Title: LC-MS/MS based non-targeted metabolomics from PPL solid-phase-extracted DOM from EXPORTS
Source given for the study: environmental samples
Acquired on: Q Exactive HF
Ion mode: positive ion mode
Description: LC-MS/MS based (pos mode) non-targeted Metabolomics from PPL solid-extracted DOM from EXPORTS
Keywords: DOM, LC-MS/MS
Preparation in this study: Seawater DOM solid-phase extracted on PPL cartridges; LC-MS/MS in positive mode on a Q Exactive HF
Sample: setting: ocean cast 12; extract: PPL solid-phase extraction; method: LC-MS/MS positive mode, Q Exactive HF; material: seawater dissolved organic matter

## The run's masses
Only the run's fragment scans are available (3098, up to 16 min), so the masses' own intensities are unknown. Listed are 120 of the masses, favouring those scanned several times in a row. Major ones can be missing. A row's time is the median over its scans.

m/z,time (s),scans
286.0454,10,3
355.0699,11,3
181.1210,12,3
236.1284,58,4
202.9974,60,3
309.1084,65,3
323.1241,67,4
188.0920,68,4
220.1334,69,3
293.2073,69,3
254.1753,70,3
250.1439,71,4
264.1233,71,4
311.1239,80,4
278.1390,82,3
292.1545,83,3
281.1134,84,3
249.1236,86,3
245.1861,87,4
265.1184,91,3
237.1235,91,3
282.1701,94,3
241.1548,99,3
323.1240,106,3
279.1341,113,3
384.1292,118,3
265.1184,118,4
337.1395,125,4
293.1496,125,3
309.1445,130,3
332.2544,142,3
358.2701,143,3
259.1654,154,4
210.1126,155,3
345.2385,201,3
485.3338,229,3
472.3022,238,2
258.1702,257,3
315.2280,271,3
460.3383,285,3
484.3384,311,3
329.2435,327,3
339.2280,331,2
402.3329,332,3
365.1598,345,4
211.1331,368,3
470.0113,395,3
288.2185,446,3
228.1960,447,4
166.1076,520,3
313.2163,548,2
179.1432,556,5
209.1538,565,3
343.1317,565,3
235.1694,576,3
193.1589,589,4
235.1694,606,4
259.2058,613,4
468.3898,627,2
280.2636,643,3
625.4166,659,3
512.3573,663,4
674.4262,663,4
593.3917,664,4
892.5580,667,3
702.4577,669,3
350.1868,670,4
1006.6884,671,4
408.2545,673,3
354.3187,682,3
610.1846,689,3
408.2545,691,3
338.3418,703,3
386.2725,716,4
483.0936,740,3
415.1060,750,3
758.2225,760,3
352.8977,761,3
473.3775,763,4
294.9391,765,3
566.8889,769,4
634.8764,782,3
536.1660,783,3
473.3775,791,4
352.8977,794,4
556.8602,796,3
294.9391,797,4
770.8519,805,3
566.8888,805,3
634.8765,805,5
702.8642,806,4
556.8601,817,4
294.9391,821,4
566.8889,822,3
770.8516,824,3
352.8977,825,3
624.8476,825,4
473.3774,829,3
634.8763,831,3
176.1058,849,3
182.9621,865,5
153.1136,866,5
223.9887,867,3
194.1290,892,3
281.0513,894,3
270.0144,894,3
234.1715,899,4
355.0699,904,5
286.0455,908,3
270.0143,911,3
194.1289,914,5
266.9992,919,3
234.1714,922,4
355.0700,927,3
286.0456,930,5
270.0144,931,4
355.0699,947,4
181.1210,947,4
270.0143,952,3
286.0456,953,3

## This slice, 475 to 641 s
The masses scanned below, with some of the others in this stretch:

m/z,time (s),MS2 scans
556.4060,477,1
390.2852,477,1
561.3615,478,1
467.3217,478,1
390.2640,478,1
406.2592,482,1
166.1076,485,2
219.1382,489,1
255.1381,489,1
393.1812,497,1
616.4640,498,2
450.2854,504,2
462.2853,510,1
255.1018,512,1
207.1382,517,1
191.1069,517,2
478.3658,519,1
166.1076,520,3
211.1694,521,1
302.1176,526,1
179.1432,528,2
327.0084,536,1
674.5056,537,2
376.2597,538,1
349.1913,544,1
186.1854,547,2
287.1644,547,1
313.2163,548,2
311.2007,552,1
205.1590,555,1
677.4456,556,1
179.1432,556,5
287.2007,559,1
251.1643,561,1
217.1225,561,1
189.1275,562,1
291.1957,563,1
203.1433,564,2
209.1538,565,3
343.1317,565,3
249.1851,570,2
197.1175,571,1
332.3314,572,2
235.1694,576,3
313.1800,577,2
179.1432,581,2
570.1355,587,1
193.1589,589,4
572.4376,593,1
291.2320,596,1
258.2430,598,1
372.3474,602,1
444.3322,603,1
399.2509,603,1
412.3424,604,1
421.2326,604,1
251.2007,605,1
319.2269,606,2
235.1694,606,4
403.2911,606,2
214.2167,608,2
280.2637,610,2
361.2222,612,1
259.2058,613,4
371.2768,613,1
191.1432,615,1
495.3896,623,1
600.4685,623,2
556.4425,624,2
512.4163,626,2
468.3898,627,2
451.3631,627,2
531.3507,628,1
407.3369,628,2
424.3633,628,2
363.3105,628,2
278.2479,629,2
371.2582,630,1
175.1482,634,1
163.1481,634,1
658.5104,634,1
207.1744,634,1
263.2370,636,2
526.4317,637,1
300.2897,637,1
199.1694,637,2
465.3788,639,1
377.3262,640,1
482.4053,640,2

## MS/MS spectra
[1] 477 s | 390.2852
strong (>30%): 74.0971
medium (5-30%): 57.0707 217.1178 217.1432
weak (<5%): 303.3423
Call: Tentative composition C20H40NO6+.
Fragment ions:
m/z 74.0971 C4H12N+
m/z 57.0707 C4H9+

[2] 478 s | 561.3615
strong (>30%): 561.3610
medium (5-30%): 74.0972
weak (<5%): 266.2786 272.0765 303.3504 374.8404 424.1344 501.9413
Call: [M+H]+ of C25H48N6O8; best candidate, uncertain: deferoxamine, CC(=O)N(O)CCCCCNC(=O)CCC(=O)N(O)CCCCCNC(=O)CCC(=O)N(O)CCCCCN.
Fragment ions:
m/z 561.3610 C25H49N6O8+ (precursor)
m/z 272.0765 C9H12N4O6+•
m/z 74.0972 C4H12N+

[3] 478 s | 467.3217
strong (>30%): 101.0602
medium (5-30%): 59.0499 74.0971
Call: Tentative composition C23H47O9+. Another ion of the same compound would help confirm this.
Fragment ions:
m/z 101.0602 C5H9O2+
m/z 59.0499 C3H7O+

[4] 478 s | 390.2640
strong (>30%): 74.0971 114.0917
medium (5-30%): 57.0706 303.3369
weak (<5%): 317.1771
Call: Tentative composition C23H36NO4+.
Fragment ions:
m/z 114.0917 C6H12NO+
m/z 74.0971 C4H12N+
m/z 57.0706 C4H9+

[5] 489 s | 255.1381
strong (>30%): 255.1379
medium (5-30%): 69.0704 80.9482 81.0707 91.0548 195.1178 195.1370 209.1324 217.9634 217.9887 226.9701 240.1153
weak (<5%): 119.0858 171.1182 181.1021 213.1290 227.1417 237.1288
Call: Tentative composition C17H19O2+.
Fragment ions:
m/z 255.1379 C17H19O2+ (precursor)
m/z 240.1153 C16H16O2+•
m/z 237.1288 C17H17O+ loss of H2O
m/z 213.1290 C15H17O+ loss of C2H2O
m/z 209.1324 C16H17+ loss of CH2O2
m/z 195.1178 C15H15+ loss of C2H4O2
m/z 181.1021 C14H13+ loss of C3H6O2
m/z 171.1182 C13H15+ loss of C4H4O2
m/z 119.0858 C9H11+ loss of C8H8O2
m/z 91.0548 C7H7+ loss of C10H12O2
m/z 81.0707 C6H9+ loss of C11H10O2
m/z 69.0704 C5H9+ loss of C12H10O2

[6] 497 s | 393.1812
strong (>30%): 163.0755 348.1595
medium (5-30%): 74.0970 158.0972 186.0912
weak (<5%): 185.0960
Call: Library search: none. No confident formula. Low-mass fragments fit 158.0972 C11H12N+, 74.0970 C4H12N+.

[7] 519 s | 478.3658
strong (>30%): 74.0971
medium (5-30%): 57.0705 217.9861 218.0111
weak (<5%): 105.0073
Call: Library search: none. Candidate ion formulas, none certain: C25H53NO5P+ 0.26. Low-mass fragments fit 74.0971 C4H12N+, 57.0705 C4H9+.

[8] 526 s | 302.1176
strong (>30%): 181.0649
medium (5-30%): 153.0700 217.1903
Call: Tentative composition C20H16NO2+.
Fragment ions:
m/z 181.0649 C13H9O+ loss of C7H7NO
m/z 153.0700 C12H9+ loss of C8H7NO2

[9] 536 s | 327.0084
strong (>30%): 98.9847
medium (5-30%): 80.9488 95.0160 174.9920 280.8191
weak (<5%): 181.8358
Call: Ion formula C9H19Cl3O4P+; adduct and structure open.

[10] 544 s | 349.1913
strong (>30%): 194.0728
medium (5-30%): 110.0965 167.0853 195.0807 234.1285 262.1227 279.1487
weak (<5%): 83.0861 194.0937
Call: Ion formula C22H25N2O2+; adduct and structure open.
Fragment ions:
m/z 262.1227 C18H16NO+ loss of C4H9NO
m/z 234.1285 C17H16N+ loss of C5H9NO2
m/z 195.0807 C14H11O+ loss of C8H14N2O
m/z 194.0728 C14H10O+•
m/z 167.0853 C13H11+ loss of C9H14N2O2
m/z 110.0965 C7H12N+
m/z 83.0861 C6H11+

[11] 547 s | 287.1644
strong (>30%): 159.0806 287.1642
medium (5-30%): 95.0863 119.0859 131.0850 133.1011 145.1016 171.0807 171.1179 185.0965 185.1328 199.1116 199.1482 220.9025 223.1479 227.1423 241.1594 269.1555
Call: Ion formula C18H23O3+; adduct and structure open.
Fragment ions:
m/z 287.1642 C18H23O3+ (precursor)
m/z 269.1555 C18H21O2+ loss of H2O
m/z 241.1594 C17H21O+ loss of CH2O2
m/z 199.1482 C15H19+ loss of C3H4O3
m/z 199.1116 C14H15O+ loss of C4H8O2
m/z 185.1328 C14H17+ loss of C4H6O3
m/z 185.0965 C13H13O+ loss of C5H10O2
m/z 171.1179 C13H15+ loss of C5H8O3
m/z 171.0807 C12H11O+ loss of C6H12O2
m/z 159.0806 C11H11O+ loss of C7H12O2
m/z 145.1016 C11H13+ loss of C7H10O3
m/z 133.1011 C10H13+ loss of C8H10O3
m/z 119.0859 C9H11+ loss of C9H12O3
m/z 95.0863 C7H11+ loss of C11H12O3

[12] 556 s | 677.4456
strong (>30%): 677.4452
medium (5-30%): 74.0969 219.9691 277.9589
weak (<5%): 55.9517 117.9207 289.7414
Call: Tentative composition C33H66NaO12+. Another ion of the same compound would help confirm this.

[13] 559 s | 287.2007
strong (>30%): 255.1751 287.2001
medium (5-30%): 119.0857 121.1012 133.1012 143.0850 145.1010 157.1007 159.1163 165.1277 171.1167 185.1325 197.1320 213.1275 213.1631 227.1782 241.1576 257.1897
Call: Ion formula C19H27O2+; adduct and structure open.
Fragment ions:
m/z 287.2001 C19H27O2+ (precursor)
m/z 255.1751 C18H23O+ loss of CH4O
m/z 213.1275 C15H17O+ loss of C4H10O
m/z 185.1325 C14H17+ loss of C5H10O2
m/z 171.1167 C13H15+ loss of C6H12O2
m/z 165.1277 C11H17O+ loss of C8H10O
m/z 145.1010 C11H13+ loss of C8H14O2
m/z 133.1012 C10H13+ loss of C9H14O2
m/z 121.1012 C9H13+ loss of C10H14O2
m/z 119.0857 C9H11+ loss of C10H16O2

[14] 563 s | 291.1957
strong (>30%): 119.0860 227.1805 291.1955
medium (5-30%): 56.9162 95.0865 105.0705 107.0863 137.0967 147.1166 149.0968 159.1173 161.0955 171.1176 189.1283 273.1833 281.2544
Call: Ion formula C18H27O3+; adduct and structure open.
Fragment ions:
m/z 291.1955 C18H27O3+ (precursor)
m/z 227.1805 C17H23+ loss of CH2O2 + H2O
m/z 189.1283 C13H17O+ loss of C5H10O2
m/z 171.1176 C13H15+ loss of C5H12O3
m/z 159.1173 C12H15+ loss of C6H12O3
m/z 149.0968 C10H13O+ loss of C8H14O2
m/z 147.1166 C11H15+ loss of C7H12O3
m/z 137.0967 C9H13O+ loss of C9H14O2
m/z 119.0860 C9H11+ loss of C9H16O3
m/z 107.0863 C8H11+ loss of C10H16O3
m/z 105.0705 C8H9+ loss of C10H18O3
m/z 95.0865 C7H11+ loss of C11H16O3

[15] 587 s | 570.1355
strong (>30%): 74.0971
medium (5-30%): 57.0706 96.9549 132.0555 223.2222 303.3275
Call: Precursor ion composition C25H19F3N7O6+; no structure assigned.
Fragment ions:
m/z 132.0555 C7H6N3+
m/z 57.0706 C4H9+

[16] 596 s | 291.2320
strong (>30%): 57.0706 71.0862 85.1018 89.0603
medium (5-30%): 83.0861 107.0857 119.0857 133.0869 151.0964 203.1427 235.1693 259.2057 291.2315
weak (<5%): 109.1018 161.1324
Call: Ion formula C19H31O2+; adduct and structure open.
Fragment ions:
m/z 291.2315 C19H31O2+ (precursor)
m/z 259.2057 C18H27O+ loss of CH4O
m/z 235.1693 C15H23O2+ loss of C4H8
m/z 161.1324 C12H17+ loss of C7H14O2
m/z 119.0857 C9H11+ loss of C10H20O2
m/z 109.1018 C8H13+ loss of C11H18O2
m/z 107.0857 C8H11+ loss of C11H20O2
m/z 85.1018 C6H13+
m/z 83.0861 C6H11+
m/z 71.0862 C5H11+
m/z 57.0706 C4H9+

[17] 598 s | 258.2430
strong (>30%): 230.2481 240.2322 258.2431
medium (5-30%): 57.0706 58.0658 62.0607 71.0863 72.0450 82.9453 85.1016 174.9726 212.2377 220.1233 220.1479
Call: Ion C15H32NO2+, likely [M+H]+ of C15H31NO2; structure open.
Chance of each structure for C15H31NO2 [M+H]+:
CCCCCCCCCCCCN(C=O)CCO (in silico) (0.20)
none of these (0.80)
Fragment ions:
m/z 258.2431 C15H32NO2+ (precursor)
m/z 240.2322 C15H30NO+ loss of H2O
m/z 230.2481 C14H32NO+ loss of CO
m/z 212.2377 C14H30N+ loss of CH2O2
m/z 85.1016 C6H13+ loss of C9H19NO2
m/z 72.0450 C3H6NO+ loss of C12H26O
m/z 71.0863 C5H11+ loss of C10H21NO2
m/z 62.0607 C2H8NO+ loss of C13H24O
m/z 58.0658 C3H8N+
m/z 57.0706 C4H9+

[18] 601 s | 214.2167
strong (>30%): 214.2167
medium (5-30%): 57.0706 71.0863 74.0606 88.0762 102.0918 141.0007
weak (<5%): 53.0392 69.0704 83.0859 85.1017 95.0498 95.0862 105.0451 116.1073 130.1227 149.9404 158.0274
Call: Ion C13H28NO+, likely [M+H]+ of C13H27NO; structure open.
Chance of each structure for C13H27NO [M+H]+:
Tridecanamide, CCCCCCCCCCCCC(N)=O (0.50)
none of these (0.50)
Fragment ions:
m/z 214.2167 C13H28NO+ (precursor)
m/z 130.1227 C7H16NO+ loss of C6H12
m/z 116.1073 C6H14NO+ loss of C7H14
m/z 102.0918 C5H12NO+ loss of C8H16
m/z 95.0862 C7H11+
m/z 88.0762 C4H10NO+ loss of C9H18
m/z 85.1017 C6H13+ loss of C7H15NO
m/z 83.0859 C6H11+ loss of C7H17NO
m/z 74.0606 C3H8NO+ loss of C10H20
m/z 71.0863 C5H11+ loss of C8H17NO
m/z 69.0704 C5H9+ loss of C8H19NO
m/z 57.0706 C4H9+ loss of C9H19NO
m/z 53.0392 C4H5+

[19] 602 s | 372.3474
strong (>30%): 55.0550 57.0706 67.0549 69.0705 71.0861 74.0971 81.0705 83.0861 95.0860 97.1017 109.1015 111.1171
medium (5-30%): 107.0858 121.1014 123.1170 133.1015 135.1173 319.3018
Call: Ion formula C22H46NO3+; adduct and structure open.
Fragment ions:
m/z 135.1173 C10H15+
m/z 133.1015 C10H13+
m/z 123.1170 C9H15+
m/z 121.1014 C9H13+
m/z 111.1171 C8H15+
m/z 109.1015 C8H13+
m/z 107.0858 C8H11+
m/z 97.1017 C7H13+
m/z 95.0860 C7H11+
m/z 83.0861 C6H11+
m/z 81.0705 C6H9+
m/z 71.0861 C5H11+
m/z 69.0705 C5H9+
m/z 67.0549 C5H7+
m/z 57.0706 C4H9+
m/z 55.0550 C4H7+

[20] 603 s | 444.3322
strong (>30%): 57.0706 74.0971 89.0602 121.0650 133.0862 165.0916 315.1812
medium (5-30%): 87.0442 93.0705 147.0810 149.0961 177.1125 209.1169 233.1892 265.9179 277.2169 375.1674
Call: Ion formula C24H46NO6+; adduct and structure open. Class: Benzene and substituted derivatives.
Fragment ions:
m/z 315.1812 C16H27O6+ loss of C8H19N
m/z 165.0916 C10H13O2+
m/z 149.0961 C10H13O+
m/z 147.0810 C10H11O+
m/z 121.0650 C8H9O+
m/z 93.0705 C7H9+
m/z 87.0442 C4H7O2+
m/z 57.0706 C4H9+

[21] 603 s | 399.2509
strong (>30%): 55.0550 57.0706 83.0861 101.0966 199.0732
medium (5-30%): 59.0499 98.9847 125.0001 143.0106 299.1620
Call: [M+H]+, C18H39O7P, CCCCOCCOP(=O)(OCCOCCCC)OCCOCCCC, Tri(butoxyethyl)phosphate [level 2] Regioisomers cannot be ruled out by MS2.
Fragment ions:
m/z 299.1620 C12H28O6P+ loss of C6H12O
m/z 199.0732 C6H16O5P+
m/z 143.0106 C2H8O5P+
m/z 125.0001 C2H6O4P+
m/z 101.0966 C6H13O+
m/z 98.9847 H4O4P+
m/z 83.0861 C6H11+
m/z 59.0499 C3H7O+
m/z 57.0706 C4H9+
m/z 55.0550 C4H7+

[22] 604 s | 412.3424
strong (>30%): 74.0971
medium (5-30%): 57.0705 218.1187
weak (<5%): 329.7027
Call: Ion formula C24H46NO4+; adduct and structure open.
Fragment ions:
m/z 74.0971 C4H12N+
m/z 57.0705 C4H9+

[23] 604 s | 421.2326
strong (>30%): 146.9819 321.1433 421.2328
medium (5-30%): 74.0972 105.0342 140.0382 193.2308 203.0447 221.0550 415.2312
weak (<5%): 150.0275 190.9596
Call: Comes out with scan 21, and together they fit one molecule, C18H39O7P, as [M+H]+ there and [M+Na]+ here. [M+Na]+ of C18H39O7P; best candidate, uncertain: Tri(butoxyethyl)phosphate, CCCCOCCOP(=O)(OCCOCCCC)OCCOCCCC.
Chance of each structure for C18H39O7P [M+Na]+:
Tri(butoxyethyl)phosphate, CCCCOCCOP(=O)(OCCOCCCC)OCCOCCCC (0.75)
none of these (0.25)
Fragment ions:
m/z 421.2328 C18H39NaO7P+ (precursor)
m/z 221.0550 C6H15NaO5P+
m/z 203.0447 C6H13NaO4P+
m/z 146.9819 C2H5NaO4P+
m/z 105.0342 C7H5O+

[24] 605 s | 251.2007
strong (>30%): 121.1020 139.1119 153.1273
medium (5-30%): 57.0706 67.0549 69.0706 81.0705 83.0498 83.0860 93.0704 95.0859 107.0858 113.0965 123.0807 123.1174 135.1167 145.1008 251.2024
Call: Ion formula C16H27O2+; adduct and structure open.
Fragment ions:
m/z 251.2024 C16H27O2+ (precursor)
m/z 153.1273 C10H17O+ loss of C6H10O
m/z 139.1119 C9H15O+ loss of C7H12O
m/z 135.1167 C10H15+ loss of C6H12O2
m/z 123.1174 C9H15+ loss of C7H12O2
m/z 123.0807 C8H11O+ loss of C8H16O
m/z 121.1020 C9H13+ loss of C7H14O2
m/z 113.0965 C7H13O+ loss of C9H14O
m/z 107.0858 C8H11+ loss of C8H16O2
m/z 95.0859 C7H11+ loss of C9H16O2
m/z 93.0704 C7H9+ loss of C9H18O2
m/z 83.0860 C6H11+ loss of C10H16O2
m/z 83.0498 C5H7O+ loss of C11H20O
m/z 81.0705 C6H9+ loss of C10H18O2
m/z 69.0706 C5H9+ loss of C11H18O2
m/z 67.0549 C5H7+ loss of C11H20O2
m/z 57.0706 C4H9+ loss of C12H18O2

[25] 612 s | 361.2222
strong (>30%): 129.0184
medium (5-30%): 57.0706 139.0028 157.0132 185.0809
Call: [M+H]+, C18H32O7, CCCCOC(=O)CC(O)(CC(=O)OCCCC)C(=O)OCCCC, Tributyl citrate [level 2].
Fragment ions:
m/z 185.0809 C9H13O4+ loss of C9H20O3
m/z 157.0132 C6H5O5+
m/z 129.0184 C5H5O4+
m/z 57.0706 C4H9+ (*CCCC)

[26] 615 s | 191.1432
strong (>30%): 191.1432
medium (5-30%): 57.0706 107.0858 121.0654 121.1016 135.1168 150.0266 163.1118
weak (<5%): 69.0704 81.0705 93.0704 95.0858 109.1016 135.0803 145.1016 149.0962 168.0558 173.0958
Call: Ion formula C13H19O+; adduct and structure open.
Fragment ions:
m/z 191.1432 C13H19O+ (precursor)
m/z 163.1118 C11H15O+ loss of C2H4
m/z 149.0962 C10H13O+ loss of C3H6
m/z 145.1016 C11H13+ loss of C2H6O
m/z 135.1168 C10H15+ loss of C3H4O
m/z 135.0803 C9H11O+ loss of C4H8
m/z 121.1016 C9H13+ loss of C4H6O
m/z 121.0654 C8H9O+ loss of C5H10
m/z 109.1016 C8H13+ loss of C5H6O
m/z 107.0858 C8H11+ loss of C5H8O
m/z 95.0858 C7H11+ loss of C6H8O
m/z 93.0704 C7H9+ loss of C6H10O
m/z 81.0705 C6H9+ loss of C7H10O
m/z 69.0704 C5H9+ loss of C8H10O
m/z 57.0706 C4H9+ loss of C9H10O

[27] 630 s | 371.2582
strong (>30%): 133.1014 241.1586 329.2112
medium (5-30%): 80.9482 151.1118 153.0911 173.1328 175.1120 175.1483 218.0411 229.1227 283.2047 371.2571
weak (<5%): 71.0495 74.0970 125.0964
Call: Ion formula C24H35O3+; adduct and structure open.
Fragment ions:
m/z 371.2571 C24H35O3+ (precursor)
m/z 241.1586 C17H21O+ loss of C7H14O2
m/z 229.1227 C15H17O2+ loss of C9H18O
m/z 175.1483 C13H19+ loss of C11H16O3
m/z 175.1120 C12H15O+ loss of C12H20O2
m/z 173.1328 C13H17+ loss of C11H18O3
m/z 153.0911 C9H13O2+
m/z 151.1118 C10H15O+
m/z 133.1014 C10H13+
m/z 125.0964 C8H13O+
m/z 71.0495 C4H7O+

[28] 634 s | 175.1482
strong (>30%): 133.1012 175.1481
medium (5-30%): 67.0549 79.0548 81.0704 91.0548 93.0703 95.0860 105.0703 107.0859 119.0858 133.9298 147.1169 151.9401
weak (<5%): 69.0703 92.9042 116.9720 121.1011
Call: Ion formula C13H19+; adduct and structure open.
Fragment ions:
m/z 175.1481 C13H19+ (precursor)
m/z 147.1169 C11H15+ loss of C2H4
m/z 133.1012 C10H13+ loss of C3H6
m/z 121.1011 C9H13+ loss of C4H6
m/z 119.0858 C9H11+ loss of C4H8
m/z 107.0859 C8H11+ loss of C5H8
m/z 105.0703 C8H9+ loss of C5H10
m/z 95.0860 C7H11+ loss of C6H8
m/z 93.0703 C7H9+ loss of C6H10
m/z 91.0548 C7H7+ loss of C6H12
m/z 81.0704 C6H9+ loss of C7H10
m/z 79.0548 C6H7+ loss of C7H12
m/z 69.0703 C5H9+ loss of C8H10
m/z 67.0549 C5H7+ loss of C8H12

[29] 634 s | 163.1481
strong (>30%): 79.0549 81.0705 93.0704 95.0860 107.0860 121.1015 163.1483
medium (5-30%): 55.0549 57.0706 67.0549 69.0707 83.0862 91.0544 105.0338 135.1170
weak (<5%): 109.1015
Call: Ion formula C12H19+; adduct and structure open.
Fragment ions:
m/z 163.1483 C12H19+ (precursor)
m/z 135.1170 C10H15+ loss of C2H4
m/z 121.1015 C9H13+ loss of C3H6
m/z 109.1015 C8H13+ loss of C4H6
m/z 107.0860 C8H11+ loss of C4H8
m/z 95.0860 C7H11+ loss of C5H8
m/z 93.0704 C7H9+ loss of C5H10
m/z 91.0544 C7H7+ loss of C5H12
m/z 83.0862 C6H11+ loss of C6H8
m/z 81.0705 C6H9+ loss of C6H10
m/z 79.0549 C6H7+ loss of C6H12
m/z 69.0707 C5H9+ loss of C7H10
m/z 67.0549 C5H7+ loss of C7H12
m/z 57.0706 C4H9+ loss of C8H10
m/z 55.0549 C4H7+ loss of C8H12

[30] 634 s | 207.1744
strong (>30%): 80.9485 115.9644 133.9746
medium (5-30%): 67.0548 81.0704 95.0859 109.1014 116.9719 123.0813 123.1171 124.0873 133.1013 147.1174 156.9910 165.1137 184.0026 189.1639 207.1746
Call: Ion formula C14H23O+; adduct and structure open. This scan alone may not settle the call. Much of the strong signal is not assigned to this ion.

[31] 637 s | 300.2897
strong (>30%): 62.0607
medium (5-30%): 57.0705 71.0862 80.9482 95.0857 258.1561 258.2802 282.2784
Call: Level 3: NAE 16:0 | C18H37NO2 | [M+H]+. Branching and the place of the chain on the backbone are not determined.
Fragment ions:
m/z 258.2802 C16H36NO+ loss of C2H2O
m/z 95.0857 C7H11+
m/z 71.0862 C5H11+
m/z 62.0607 C2H8NO+
m/z 57.0705 C4H9+

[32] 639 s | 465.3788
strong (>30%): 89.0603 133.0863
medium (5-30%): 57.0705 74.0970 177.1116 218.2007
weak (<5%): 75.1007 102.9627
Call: Ion formula C25H53O7+; adduct and structure open. Another ion of the same compound would help confirm this.
Fragment ions:
m/z 57.0705 C4H9+

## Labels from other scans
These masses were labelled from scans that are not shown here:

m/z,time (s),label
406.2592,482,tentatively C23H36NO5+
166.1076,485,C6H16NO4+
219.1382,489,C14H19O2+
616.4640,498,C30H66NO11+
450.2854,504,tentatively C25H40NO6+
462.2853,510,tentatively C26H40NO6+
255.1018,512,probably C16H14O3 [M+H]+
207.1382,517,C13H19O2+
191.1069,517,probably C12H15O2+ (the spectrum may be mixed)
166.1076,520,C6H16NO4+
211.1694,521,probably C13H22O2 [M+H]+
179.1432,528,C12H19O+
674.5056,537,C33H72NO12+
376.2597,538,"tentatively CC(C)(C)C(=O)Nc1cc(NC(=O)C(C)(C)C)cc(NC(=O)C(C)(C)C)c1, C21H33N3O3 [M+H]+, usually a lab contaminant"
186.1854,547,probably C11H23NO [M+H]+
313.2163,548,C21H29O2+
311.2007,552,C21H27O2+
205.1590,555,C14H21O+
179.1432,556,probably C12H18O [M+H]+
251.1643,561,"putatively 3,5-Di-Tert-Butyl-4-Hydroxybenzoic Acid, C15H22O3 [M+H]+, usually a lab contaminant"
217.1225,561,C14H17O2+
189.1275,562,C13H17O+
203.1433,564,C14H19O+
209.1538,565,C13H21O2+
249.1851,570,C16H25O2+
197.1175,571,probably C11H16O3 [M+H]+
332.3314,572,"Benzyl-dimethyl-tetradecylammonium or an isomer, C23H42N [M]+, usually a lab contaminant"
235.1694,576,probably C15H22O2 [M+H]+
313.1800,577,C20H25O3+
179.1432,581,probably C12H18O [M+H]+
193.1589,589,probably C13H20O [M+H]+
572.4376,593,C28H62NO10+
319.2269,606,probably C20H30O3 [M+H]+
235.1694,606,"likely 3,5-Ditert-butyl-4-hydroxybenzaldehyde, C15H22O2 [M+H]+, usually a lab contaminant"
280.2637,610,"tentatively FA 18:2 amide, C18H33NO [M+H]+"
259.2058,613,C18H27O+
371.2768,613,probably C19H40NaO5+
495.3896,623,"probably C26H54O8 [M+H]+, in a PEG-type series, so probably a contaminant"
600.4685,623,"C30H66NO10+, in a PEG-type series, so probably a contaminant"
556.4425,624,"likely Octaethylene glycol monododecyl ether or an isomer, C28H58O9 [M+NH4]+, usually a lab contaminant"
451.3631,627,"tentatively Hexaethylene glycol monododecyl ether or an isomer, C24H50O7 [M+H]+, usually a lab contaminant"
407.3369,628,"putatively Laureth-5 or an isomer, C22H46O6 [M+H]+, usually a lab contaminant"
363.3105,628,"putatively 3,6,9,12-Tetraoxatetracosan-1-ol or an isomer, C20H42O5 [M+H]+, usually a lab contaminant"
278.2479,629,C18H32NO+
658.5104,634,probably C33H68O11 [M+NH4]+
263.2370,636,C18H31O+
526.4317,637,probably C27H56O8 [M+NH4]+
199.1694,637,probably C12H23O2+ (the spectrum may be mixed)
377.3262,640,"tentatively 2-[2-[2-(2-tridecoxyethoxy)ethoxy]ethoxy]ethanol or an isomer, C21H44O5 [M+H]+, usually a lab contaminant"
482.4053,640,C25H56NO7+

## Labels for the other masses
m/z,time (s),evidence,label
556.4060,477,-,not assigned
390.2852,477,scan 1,tentatively C20H40NO6+
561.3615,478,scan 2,"tentatively deferoxamine, C25H48N6O8 [M+H]+"
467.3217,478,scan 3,tentatively C23H47O9+
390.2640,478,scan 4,tentatively C23H36NO4+
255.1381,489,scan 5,tentatively C17H19O2+
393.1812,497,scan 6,not assigned
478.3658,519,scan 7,not assigned
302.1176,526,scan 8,tentatively C20H16NO2+
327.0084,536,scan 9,probably C9H19Cl3O4P+
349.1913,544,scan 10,C22H25N2O2+
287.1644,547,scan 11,C18H23O3+
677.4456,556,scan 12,tentatively C33H66NaO12+
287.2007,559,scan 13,C19H27O2+
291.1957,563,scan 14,C18H27O3+
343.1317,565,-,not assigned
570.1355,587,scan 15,C25H19F3N7O6+
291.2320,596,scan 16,C19H31O2+
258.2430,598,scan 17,probably C15H31NO2 [M+H]+
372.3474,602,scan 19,C22H46NO3+
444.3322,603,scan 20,C24H46NO6+
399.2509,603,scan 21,"putatively Tri(butoxyethyl)phosphate, C18H39O7P [M+H]+, usually a lab contaminant"
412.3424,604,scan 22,C24H46NO4+
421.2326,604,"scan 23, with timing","probably [M+Na]+ of the molecule that gives 399.2509 (putatively Tri(butoxyethyl)phosphate), usually a lab contaminant"
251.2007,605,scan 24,C16H27O2+
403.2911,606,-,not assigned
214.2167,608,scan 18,probably C13H27NO [M+H]+
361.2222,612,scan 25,"putatively Tributyl citrate, C18H32O7 [M+H]+, usually a lab contaminant"
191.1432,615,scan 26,C13H19O+
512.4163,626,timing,"probably [M+NH4]+ of the molecule that gives 495.3896 (C26H54O8), in a PEG-type series, so probably a contaminant"
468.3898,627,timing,"probably [M+NH4]+ of the molecule that gives 451.3631 (tentatively Hexaethylene glycol monododecyl ether or an isomer), usually a lab contaminant"
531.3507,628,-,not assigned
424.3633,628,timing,"probably [M+NH4]+ of the molecule that gives 407.3369 (putatively Laureth-5 or an isomer), usually a lab contaminant"
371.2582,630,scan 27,C24H35O3+
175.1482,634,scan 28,C13H19+
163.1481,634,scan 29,C12H19+
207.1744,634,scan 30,probably C14H23O+ (the spectrum may be mixed)
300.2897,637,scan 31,"NAE 16:0, C18H37NO2 [M+H]+"
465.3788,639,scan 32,probably C25H53O7+

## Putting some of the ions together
- At 603 s, 2 masses probably come from one molecule, putatively Tri(butoxyethyl)phosphate (C18H39O7P), usually a lab contaminant: 399.2509 [M+H]+ and 421.2326 [M+Na]+.
- At 623 s, 2 masses probably come from one molecule, C26H54O8, in a PEG-type series, so probably a contaminant: 495.3896 [M+H]+ and 512.4163 [M+NH4]+.
- At 627 s, 2 masses probably come from one molecule, tentatively Hexaethylene glycol monododecyl ether or an isomer (C24H50O7), usually a lab contaminant: 451.3631 [M+H]+ and 468.3898 [M+NH4]+.
- At 628 s, 2 masses probably come from one molecule, putatively Laureth-5 or an isomer (C22H46O6), usually a lab contaminant: 407.3369 [M+H]+ and 424.3633 [M+NH4]+.